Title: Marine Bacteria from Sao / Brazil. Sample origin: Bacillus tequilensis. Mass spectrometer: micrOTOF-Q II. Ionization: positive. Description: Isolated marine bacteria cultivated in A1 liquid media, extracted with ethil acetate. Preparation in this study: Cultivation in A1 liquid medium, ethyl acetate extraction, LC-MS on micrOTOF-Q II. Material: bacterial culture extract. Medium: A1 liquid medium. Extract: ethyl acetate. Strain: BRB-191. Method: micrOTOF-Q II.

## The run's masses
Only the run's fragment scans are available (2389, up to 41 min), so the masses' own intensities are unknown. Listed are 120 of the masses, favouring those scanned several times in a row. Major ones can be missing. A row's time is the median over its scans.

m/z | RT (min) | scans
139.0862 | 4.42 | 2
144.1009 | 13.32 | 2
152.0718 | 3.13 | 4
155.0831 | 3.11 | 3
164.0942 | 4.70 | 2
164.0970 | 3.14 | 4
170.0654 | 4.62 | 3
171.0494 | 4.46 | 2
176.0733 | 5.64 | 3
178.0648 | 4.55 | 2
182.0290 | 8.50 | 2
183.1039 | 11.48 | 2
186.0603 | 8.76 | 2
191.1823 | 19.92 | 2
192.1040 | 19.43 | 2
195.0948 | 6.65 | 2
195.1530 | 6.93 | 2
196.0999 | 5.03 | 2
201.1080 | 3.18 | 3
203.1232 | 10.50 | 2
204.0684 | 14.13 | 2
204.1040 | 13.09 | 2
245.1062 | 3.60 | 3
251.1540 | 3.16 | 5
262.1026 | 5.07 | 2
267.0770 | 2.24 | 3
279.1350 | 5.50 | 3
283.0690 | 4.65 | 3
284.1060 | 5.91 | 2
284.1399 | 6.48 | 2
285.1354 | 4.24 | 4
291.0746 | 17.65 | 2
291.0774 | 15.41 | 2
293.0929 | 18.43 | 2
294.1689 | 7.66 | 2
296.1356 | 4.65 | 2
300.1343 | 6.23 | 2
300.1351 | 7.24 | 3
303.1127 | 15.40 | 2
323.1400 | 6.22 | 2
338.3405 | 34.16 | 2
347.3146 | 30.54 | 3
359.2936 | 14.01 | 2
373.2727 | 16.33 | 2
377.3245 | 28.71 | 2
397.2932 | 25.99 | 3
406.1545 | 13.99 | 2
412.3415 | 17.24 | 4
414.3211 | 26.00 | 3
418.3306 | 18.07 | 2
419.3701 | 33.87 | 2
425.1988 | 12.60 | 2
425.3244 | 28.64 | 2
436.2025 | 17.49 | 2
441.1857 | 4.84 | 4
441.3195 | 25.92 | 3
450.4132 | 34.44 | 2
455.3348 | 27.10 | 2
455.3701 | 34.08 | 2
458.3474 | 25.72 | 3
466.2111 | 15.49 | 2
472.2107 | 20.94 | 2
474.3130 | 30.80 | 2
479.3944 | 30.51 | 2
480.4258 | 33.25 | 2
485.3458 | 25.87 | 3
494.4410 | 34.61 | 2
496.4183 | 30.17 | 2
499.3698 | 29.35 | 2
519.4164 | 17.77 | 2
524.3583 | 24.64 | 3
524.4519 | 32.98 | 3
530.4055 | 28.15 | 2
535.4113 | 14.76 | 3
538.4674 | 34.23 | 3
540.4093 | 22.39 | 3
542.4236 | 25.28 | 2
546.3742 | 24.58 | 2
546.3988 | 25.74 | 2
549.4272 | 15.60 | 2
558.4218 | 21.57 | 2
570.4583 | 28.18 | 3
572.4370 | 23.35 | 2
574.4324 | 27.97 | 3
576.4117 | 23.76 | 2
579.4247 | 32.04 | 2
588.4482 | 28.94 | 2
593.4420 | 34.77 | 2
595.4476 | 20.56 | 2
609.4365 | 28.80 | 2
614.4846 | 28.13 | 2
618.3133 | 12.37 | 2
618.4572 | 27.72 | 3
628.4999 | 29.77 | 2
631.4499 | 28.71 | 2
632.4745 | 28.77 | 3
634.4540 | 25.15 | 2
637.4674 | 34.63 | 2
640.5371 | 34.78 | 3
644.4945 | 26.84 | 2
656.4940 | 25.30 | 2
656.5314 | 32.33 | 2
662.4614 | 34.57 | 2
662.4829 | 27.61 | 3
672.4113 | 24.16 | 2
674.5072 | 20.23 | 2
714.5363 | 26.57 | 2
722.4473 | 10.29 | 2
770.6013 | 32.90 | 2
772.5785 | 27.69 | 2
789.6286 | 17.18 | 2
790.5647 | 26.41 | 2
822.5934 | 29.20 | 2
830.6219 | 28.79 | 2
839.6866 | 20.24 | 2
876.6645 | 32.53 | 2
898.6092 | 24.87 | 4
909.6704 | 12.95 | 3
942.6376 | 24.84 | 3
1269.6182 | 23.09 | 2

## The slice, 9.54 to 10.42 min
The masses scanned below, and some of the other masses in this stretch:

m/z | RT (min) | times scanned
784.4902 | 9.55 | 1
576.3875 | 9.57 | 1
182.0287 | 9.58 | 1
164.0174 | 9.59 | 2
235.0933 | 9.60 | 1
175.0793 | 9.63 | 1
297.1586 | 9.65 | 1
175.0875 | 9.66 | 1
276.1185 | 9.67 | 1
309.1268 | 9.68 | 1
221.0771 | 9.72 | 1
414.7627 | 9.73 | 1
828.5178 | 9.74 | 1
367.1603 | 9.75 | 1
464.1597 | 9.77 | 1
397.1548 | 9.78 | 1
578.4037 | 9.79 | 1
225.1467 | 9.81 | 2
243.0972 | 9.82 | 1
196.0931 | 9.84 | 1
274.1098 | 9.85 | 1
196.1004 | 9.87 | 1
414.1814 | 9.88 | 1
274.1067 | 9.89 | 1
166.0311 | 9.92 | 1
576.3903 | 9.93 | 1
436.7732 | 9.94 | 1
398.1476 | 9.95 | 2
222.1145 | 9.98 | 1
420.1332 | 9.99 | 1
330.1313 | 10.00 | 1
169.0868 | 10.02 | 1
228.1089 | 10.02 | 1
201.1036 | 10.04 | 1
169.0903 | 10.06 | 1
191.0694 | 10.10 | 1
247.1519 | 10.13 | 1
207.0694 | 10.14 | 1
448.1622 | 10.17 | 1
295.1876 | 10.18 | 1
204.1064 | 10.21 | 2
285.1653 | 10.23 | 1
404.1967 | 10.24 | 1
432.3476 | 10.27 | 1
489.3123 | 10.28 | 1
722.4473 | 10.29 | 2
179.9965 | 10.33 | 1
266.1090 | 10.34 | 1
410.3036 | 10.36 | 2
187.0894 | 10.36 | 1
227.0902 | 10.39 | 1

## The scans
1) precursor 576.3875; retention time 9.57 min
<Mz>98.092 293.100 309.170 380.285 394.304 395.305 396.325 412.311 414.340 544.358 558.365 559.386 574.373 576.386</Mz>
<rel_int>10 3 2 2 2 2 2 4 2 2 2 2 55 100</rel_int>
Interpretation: The ion is C33H54NO7+.

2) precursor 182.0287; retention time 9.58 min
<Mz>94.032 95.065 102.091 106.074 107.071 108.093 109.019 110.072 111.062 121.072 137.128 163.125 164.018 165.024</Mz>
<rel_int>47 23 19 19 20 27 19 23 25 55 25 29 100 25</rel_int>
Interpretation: Precursor loses H2O to 164.018.

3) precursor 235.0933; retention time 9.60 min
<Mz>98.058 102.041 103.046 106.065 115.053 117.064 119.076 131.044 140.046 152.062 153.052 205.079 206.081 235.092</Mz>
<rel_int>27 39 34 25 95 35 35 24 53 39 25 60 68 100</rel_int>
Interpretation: By mass alone: 117.064 C4H9N2O2+.

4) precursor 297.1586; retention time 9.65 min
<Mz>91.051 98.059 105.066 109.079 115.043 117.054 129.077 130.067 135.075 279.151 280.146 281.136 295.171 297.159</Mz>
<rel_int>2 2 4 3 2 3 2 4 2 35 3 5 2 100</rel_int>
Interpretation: Ion formula probably C18H21N2O2+.
Peak formulas, by exact mass: 91.051 C2H7N2O2+ | 98.059 C5H8NO+ (C13H13NO lost) | 105.066 C3H9N2O2+ (C15H12 lost) | 279.151 C18H19N2O+ (H2O lost) | 297.159 C18H21N2O2+ (precursor)

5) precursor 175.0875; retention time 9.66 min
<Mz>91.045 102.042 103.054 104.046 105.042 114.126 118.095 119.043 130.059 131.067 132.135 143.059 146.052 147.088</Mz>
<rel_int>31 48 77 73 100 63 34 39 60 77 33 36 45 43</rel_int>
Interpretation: By mass alone: 103.054 C8H7+.

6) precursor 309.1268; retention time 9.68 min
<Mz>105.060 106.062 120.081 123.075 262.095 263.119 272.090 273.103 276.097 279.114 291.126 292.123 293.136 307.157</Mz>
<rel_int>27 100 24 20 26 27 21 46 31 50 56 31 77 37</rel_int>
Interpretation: Precursor loses CH2O to 279.114, 2 H2O to 273.103, CH2O2 to 263.119.

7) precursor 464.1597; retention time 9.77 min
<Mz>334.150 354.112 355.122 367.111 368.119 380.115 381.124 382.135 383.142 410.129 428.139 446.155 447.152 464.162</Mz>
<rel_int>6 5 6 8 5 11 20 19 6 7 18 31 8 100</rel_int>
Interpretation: Precursor loses 2 H2O to 428.139, 3 H2O to 410.129.

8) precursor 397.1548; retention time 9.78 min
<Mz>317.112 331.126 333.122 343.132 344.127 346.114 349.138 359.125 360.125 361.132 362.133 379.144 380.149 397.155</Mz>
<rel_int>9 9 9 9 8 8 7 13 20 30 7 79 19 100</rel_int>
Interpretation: Precursor loses H2O to 379.144, 2 H2O to 361.132. Formula candidates: C22H22FN2O4+, score 0.23; C22H25N2O3S+, score 0.10.

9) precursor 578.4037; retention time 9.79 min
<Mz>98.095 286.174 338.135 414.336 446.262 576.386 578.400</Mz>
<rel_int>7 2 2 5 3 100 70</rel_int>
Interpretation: By mass alone: 98.095 C6H12N+. Formula candidates: C33H56NO7+, score 0.32.

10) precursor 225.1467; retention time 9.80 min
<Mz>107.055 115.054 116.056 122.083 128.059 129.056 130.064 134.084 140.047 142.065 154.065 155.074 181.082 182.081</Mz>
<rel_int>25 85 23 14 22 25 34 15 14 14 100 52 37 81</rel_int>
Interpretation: Precursor loses C3H9NO2 to 134.084.

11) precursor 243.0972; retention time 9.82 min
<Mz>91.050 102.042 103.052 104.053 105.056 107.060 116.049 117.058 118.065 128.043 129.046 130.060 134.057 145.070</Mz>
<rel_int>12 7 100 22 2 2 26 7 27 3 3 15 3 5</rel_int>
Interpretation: By mass alone: 118.065 C8H8N+, 116.049 C8H6N+.

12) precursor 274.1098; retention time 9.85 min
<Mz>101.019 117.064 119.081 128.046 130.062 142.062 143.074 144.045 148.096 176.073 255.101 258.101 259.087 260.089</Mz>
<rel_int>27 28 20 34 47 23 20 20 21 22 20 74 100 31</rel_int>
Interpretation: No confident match or formula.

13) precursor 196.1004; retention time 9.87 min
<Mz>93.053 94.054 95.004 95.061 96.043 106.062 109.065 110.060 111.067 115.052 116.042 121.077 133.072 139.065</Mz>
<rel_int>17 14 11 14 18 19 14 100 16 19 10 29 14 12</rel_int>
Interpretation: By mass alone: 93.053 C3H9O3+.

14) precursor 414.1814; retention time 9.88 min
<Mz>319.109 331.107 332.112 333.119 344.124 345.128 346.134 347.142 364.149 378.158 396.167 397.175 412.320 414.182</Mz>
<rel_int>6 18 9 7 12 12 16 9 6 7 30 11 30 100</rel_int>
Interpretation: Precursor loses H2O to 396.167, 2 H2O to 378.158.

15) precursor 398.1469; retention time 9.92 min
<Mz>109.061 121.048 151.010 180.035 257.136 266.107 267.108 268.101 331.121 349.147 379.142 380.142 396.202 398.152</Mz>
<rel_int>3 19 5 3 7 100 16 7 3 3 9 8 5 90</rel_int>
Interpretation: Ion C16H24N5O5S+, likely [M+H]+ of C16H23N5O5S; structure open. Likely class: Purine nucleosides. A better scan would help confirm this.
Peak formulas, by exact mass: 121.048 C4H9O4+ | 266.107 C11H16N5OS+ (C5H8O4 lost) | 398.152 C16H24N5O5S+ (precursor)
Structure candidates for C16H23N5O5S [M+H]+, most likely first: 0.11 2-Methylthioribosyl-trans-zeatin, CSc1nc(NCC=C(C)CO)c2ncn(C3OC(CO)C(O)C3O)c2n1 | 0.08 CSc1nc(NC(O)C=C(C)C)c2ncn(C3OC(CO)C(O)C3O)c2n1 | 0.81 none of these

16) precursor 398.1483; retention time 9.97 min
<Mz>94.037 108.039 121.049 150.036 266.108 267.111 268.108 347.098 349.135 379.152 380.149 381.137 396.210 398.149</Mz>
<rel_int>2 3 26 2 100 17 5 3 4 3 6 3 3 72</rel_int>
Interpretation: Ion C16H24N5O5S+, likely [M+H]+ of C16H23N5O5S; structure open. Likely class: Purine nucleosides.
Peak formulas, by exact mass: 266.108 C11H16N5OS+ (C5H8O4 lost) | 398.149 C16H24N5O5S+ (precursor)
Structure candidates for C16H23N5O5S [M+H]+, most likely first: 0.15 2-Methylthioribosyl-trans-zeatin, CSc1nc(NCC=C(C)CO)c2ncn(C3OC(CO)C(O)C3O)c2n1 | 0.11 CSc1nc(NC(O)C=C(C)C)c2ncn(C3OC(CO)C(O)C3O)c2n1 | 0.74 none of these

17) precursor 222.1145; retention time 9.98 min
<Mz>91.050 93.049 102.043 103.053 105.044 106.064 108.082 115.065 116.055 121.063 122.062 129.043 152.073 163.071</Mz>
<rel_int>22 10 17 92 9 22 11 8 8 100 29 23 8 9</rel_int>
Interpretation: Formula candidates: C12H16NO3+, score 0.18.

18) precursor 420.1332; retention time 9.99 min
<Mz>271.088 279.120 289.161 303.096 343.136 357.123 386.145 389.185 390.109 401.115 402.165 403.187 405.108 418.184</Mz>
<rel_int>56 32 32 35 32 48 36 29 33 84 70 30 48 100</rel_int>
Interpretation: Ion C16H23N5NaO5S+, likely [M+Na]+ of C16H23N5O5S; structure open. Likely class: Purine nucleosides. This ion alone may not settle the call.
Peak formulas, by exact mass: 289.161 C13H22N4NaO2+ (C3HNO3S lost) | 343.136 C15H20N4NaO4+ (CH3NOS lost) | 357.123 C14H21N4O5S+ (C2H2NNa lost) | 386.145 C16H21N5NaO5+ (H2S lost)

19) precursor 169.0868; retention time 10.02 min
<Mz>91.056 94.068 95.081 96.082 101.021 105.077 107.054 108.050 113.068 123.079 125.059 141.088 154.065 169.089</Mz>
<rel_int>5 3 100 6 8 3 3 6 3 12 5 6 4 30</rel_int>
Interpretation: Ion C9H13O3+, likely [M+H]+ of C9H12O3; structure open. Some main peaks are unassigned, so the spectrum may be mixed.

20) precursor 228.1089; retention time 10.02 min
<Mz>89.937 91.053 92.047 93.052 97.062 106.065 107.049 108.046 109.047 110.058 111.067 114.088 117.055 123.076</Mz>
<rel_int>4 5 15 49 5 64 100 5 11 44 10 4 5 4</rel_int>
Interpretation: By mass alone: 106.065 C7H8N+.

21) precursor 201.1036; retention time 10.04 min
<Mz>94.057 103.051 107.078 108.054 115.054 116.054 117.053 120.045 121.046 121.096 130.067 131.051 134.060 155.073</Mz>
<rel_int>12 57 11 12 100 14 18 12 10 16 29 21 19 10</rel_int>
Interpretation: Ion C12H13N2O+, likely [M+H]+ of C12H12N2O; structure open. Some main peaks are unassigned, so the spectrum may be mixed.

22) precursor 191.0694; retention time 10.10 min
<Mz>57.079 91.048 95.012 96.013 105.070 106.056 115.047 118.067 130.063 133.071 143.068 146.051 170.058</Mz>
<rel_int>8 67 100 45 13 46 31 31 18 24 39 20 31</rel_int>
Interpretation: Elutes with scan 19, and together they fit one molecule, C9H12O3, as [M+H]+ there and [M+Na]+ here. So this ion is probably C9H12NaO3+.

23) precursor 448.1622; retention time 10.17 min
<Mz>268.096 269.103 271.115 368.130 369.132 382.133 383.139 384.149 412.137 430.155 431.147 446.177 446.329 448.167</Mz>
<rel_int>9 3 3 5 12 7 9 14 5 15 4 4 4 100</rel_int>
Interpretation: Precursor loses 2 H2O to 412.137, C6H12O6 to 268.096.

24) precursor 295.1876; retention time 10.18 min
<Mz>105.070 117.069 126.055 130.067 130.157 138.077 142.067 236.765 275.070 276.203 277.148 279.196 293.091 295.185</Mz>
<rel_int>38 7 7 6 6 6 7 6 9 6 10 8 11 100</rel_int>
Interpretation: By mass alone: 130.157 C8H20N+, 105.070 C8H9+.

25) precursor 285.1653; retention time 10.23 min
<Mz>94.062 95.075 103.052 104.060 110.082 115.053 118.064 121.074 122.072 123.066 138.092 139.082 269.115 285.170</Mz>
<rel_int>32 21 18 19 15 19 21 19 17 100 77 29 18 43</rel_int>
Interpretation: By mass alone: 138.092 C8H12NO+.

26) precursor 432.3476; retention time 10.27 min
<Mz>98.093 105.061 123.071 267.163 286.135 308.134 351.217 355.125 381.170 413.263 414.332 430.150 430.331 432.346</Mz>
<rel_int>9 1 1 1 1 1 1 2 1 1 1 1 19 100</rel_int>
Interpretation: Ion formula probably C27H46NO3+.

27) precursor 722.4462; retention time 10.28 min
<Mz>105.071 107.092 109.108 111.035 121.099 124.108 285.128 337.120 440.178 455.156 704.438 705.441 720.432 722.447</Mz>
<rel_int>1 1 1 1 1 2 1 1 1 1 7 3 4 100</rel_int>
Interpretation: No confident match or formula.

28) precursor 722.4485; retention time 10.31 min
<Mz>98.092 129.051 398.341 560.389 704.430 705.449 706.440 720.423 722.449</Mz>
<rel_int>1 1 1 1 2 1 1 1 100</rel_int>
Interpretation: Ion formula probably C39H64NO11+.

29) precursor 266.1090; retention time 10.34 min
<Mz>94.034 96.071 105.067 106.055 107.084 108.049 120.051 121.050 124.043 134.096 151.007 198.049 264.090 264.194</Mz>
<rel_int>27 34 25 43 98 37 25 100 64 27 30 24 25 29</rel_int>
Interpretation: Precursor loses C6H10O4 to 120.051.

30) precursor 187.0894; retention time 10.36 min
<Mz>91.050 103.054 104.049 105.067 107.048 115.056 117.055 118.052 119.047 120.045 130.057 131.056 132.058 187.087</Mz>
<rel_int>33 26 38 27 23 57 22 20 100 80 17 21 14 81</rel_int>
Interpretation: Formula candidates: C8H15N2OS+, score 0.23.

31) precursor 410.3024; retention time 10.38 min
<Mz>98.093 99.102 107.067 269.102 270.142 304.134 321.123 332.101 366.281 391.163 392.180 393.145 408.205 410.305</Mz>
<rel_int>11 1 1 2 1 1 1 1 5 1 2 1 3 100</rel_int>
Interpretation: No confident match or formula.

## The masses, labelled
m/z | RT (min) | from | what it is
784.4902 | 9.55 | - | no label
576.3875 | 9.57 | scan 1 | probably C33H54NO7+
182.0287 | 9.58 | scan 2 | no label
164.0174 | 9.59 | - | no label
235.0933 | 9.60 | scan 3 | no label
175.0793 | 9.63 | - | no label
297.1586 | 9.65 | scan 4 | tentatively C18H21N2O2+
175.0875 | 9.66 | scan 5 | no label
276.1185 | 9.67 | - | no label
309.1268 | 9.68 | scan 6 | no label
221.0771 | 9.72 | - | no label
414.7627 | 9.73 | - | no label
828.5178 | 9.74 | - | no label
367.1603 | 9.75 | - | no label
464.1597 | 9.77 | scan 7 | no label
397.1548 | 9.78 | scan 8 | no label
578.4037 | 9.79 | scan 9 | no label
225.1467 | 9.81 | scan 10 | no label
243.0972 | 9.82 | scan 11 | no label
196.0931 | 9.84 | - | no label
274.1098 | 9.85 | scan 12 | no label
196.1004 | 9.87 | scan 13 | no label
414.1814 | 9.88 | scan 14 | no label
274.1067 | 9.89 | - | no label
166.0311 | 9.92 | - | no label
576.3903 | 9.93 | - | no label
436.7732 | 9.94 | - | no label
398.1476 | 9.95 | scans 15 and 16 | probably C16H23N5O5S [M+H]+
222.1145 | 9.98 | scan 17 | no label
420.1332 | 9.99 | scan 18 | probably C16H23N5O5S [M+Na]+
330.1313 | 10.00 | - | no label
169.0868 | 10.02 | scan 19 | probably C9H12O3 [M+H]+ (the spectrum may be mixed)
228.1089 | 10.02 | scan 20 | no label
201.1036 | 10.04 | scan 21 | probably C12H12N2O [M+H]+ (the spectrum may be mixed)
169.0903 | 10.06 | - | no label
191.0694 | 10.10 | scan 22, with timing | probably [M+Na]+ of the molecule that gives 169.0868 (C9H12O3)
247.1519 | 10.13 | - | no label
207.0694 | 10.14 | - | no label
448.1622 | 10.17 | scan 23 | no label
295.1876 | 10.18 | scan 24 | no label
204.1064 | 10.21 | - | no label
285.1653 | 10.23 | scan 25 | no label
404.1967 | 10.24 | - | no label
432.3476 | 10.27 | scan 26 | tentatively C27H46NO3+
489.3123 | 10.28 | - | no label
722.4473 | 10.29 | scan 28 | tentatively C39H64NO11+
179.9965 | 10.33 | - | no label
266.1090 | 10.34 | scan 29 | no label
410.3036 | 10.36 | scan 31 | no label
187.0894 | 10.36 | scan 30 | no label
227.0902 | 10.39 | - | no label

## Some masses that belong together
- At 10.02 min, 2 masses probably come from one molecule, C9H12O3: 169.0868 [M+H]+ and 191.0694 [M+Na]+.